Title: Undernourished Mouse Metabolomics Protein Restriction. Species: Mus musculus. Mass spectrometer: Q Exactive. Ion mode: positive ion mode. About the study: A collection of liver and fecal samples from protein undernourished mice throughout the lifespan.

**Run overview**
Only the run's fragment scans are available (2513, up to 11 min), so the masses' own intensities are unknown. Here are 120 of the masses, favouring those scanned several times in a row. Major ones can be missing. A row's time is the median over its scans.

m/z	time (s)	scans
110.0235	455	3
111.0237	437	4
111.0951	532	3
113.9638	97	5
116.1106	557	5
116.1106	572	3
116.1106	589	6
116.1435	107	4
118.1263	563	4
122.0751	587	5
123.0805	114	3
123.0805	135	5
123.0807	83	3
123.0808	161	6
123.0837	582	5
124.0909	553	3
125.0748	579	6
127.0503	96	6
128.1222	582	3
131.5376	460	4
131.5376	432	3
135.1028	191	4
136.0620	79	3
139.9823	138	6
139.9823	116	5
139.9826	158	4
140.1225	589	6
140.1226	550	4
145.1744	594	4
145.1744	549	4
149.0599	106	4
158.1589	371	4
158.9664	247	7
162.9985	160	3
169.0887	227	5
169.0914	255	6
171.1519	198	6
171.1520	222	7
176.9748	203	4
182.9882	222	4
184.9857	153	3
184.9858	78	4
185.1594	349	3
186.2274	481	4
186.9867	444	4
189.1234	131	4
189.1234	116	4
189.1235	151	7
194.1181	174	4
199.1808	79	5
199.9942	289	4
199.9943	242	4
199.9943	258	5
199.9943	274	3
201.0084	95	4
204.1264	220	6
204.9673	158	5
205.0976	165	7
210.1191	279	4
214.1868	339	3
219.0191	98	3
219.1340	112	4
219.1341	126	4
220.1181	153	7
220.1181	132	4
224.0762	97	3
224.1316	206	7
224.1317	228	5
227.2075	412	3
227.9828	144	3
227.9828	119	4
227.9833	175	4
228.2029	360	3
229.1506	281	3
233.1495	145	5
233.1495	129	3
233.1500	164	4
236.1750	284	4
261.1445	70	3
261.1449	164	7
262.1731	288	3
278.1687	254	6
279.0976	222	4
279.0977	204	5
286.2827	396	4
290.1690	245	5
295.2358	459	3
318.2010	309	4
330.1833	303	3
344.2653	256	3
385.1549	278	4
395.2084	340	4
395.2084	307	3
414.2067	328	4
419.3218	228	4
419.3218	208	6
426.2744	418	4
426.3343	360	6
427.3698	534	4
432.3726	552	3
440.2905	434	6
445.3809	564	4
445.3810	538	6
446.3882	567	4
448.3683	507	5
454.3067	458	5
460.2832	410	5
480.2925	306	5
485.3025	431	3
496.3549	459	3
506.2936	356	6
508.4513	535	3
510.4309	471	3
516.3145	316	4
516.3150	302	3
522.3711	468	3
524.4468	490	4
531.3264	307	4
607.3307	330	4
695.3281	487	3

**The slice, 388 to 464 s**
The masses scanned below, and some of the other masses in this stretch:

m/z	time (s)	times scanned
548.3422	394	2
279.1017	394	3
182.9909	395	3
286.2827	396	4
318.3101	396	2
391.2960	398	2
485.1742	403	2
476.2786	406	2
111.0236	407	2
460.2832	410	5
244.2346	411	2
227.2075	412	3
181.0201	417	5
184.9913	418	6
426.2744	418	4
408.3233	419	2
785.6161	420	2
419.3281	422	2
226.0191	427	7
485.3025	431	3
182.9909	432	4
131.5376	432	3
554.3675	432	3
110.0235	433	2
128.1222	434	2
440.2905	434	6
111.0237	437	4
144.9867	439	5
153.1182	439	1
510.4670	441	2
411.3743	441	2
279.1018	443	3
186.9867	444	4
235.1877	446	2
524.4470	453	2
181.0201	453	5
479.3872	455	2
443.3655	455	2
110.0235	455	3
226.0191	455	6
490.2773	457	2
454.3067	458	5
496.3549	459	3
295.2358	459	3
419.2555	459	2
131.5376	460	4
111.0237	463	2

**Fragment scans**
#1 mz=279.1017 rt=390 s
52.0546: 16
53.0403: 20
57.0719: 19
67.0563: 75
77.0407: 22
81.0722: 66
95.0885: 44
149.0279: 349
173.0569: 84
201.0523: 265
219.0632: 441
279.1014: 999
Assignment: Ion formula probably C18H15O3+. Possibly formed in the source. Some main peaks are unassigned, so the spectrum may be mixed.

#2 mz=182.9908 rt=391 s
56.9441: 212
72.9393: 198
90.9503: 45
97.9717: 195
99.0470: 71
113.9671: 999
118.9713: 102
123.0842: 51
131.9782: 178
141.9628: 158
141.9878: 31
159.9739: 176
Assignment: Reads as inorganic or metal-containing ion.

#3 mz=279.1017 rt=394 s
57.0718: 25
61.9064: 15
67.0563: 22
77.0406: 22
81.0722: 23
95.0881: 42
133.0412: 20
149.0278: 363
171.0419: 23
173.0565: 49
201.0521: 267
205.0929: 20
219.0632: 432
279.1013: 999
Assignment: Ion formula probably C10H19N2O5S+. This spectrum alone may not be enough to confirm it.

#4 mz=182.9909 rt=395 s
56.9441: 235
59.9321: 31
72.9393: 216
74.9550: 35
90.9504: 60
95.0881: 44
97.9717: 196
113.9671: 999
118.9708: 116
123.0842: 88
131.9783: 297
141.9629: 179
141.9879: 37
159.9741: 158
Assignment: Reads as inorganic or metal-containing ion.

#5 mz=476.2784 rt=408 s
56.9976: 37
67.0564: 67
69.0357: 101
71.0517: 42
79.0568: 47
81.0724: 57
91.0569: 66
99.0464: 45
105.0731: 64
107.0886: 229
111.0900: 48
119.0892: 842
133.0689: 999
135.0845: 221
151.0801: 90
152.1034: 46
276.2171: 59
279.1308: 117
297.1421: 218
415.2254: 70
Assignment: Ion formula probably C23H43NO7P+. A better scan would help confirm this. Some main peaks are unassigned, so the spectrum may be mixed.

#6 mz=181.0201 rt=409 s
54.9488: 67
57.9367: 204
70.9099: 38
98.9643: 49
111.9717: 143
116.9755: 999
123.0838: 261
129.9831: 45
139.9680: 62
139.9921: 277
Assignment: Reads as inorganic or metal-containing ion.

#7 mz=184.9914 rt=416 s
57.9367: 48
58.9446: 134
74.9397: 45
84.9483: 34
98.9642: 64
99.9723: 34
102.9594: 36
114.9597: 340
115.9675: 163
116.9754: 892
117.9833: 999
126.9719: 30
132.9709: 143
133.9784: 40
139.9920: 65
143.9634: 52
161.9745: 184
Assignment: Reads as inorganic or metal-containing ion.

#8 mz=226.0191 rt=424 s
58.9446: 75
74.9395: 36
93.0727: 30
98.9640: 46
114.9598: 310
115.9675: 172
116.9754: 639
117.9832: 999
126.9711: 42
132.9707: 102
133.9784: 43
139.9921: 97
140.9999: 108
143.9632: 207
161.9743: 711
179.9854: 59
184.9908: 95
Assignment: Reads as inorganic or metal-containing ion.

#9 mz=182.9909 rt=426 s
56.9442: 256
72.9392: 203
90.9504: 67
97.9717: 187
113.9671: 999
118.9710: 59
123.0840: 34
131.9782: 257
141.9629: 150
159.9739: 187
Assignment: Reads as inorganic or metal-containing ion.

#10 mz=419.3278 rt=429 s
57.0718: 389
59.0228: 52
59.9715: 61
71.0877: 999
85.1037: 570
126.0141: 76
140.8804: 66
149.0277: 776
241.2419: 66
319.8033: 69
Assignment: Ion formula probably C28H44NaO+. This ion alone may not settle the call. Some main peaks are unassigned, so the spectrum may be mixed.

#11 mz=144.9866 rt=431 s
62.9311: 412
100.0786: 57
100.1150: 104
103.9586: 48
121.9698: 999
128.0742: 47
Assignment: Reads as inorganic or metal-containing ion.

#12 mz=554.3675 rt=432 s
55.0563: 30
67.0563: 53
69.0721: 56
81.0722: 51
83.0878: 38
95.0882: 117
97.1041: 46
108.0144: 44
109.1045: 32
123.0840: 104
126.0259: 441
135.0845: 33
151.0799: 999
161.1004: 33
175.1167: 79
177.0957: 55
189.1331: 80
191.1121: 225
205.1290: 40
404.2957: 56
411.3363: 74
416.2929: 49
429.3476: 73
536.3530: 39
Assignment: Ion formula probably C28H53NNaO8+. This ion alone may not settle the call.

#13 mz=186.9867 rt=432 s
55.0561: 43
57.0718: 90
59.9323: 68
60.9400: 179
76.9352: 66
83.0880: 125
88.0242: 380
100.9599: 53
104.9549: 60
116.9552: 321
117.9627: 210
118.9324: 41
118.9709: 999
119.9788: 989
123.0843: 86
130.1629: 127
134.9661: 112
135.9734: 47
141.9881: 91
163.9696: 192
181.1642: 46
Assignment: Reads as inorganic or metal-containing ion.

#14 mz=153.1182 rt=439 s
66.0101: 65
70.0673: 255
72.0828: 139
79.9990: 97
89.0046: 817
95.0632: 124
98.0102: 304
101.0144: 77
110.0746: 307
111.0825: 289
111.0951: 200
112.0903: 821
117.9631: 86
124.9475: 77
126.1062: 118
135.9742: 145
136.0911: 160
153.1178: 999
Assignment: Mass differences fit NH3 to 136.0911, HCN to 126.1062.

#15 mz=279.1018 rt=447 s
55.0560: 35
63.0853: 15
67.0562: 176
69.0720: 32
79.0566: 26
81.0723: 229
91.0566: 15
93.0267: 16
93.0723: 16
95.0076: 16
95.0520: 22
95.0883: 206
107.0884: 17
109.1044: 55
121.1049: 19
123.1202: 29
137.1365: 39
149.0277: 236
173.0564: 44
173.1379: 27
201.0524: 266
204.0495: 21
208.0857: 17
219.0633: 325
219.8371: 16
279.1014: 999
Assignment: Ion formula probably C18H15O3+. A better scan would help confirm this. Some main peaks are unassigned, so the spectrum may be mixed.

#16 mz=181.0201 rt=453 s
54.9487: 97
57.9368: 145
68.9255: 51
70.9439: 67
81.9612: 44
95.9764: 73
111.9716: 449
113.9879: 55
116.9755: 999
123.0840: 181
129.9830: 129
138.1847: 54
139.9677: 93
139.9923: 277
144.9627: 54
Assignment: Reads as inorganic or metal-containing ion.

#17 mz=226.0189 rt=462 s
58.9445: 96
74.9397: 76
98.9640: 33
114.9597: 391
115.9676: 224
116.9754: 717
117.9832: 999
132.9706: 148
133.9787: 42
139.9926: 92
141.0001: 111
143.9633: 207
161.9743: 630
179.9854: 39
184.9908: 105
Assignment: Reads as inorganic or metal-containing ion.

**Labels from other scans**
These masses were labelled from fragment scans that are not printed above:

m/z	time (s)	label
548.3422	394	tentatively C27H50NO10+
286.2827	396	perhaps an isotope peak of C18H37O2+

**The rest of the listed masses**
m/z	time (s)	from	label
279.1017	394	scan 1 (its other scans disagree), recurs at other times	tentatively C18H15O3+ (the spectrum may be mixed) (perhaps background, or a peak's tail)
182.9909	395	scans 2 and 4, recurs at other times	probably an inorganic or metal-containing ion (perhaps background, or a peak's tail)
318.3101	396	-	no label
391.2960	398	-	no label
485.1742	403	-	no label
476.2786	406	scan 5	tentatively C23H43NO7P+ (the spectrum may be mixed)
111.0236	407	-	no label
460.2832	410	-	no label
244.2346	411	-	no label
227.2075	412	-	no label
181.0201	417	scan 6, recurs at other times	probably an inorganic or metal-containing ion (perhaps background, or a peak's tail)
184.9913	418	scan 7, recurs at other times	probably an inorganic or metal-containing ion (perhaps background, or a peak's tail)
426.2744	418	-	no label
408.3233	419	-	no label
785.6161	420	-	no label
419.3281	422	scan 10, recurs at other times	tentatively C28H44NaO+ (the spectrum may be mixed) (perhaps background, or a peak's tail)
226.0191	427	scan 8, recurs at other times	probably an inorganic or metal-containing ion (perhaps background, or a peak's tail)
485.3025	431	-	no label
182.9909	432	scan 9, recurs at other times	probably an inorganic or metal-containing ion (perhaps background, or a peak's tail)
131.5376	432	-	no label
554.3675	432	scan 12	tentatively C28H53NNaO8+
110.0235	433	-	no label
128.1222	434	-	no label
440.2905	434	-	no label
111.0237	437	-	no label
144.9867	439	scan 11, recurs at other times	probably an inorganic or metal-containing ion (perhaps background, or a peak's tail)
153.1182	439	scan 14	no label
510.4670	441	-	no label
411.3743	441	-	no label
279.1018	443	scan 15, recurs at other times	tentatively C18H15O3+ (the spectrum may be mixed) (perhaps background, or a peak's tail)
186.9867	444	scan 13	probably an inorganic or metal-containing ion
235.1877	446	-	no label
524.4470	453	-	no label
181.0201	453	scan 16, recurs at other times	probably an inorganic or metal-containing ion (perhaps background, or a peak's tail)
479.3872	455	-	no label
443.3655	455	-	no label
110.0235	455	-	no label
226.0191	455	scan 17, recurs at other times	probably an inorganic or metal-containing ion (perhaps background, or a peak's tail)
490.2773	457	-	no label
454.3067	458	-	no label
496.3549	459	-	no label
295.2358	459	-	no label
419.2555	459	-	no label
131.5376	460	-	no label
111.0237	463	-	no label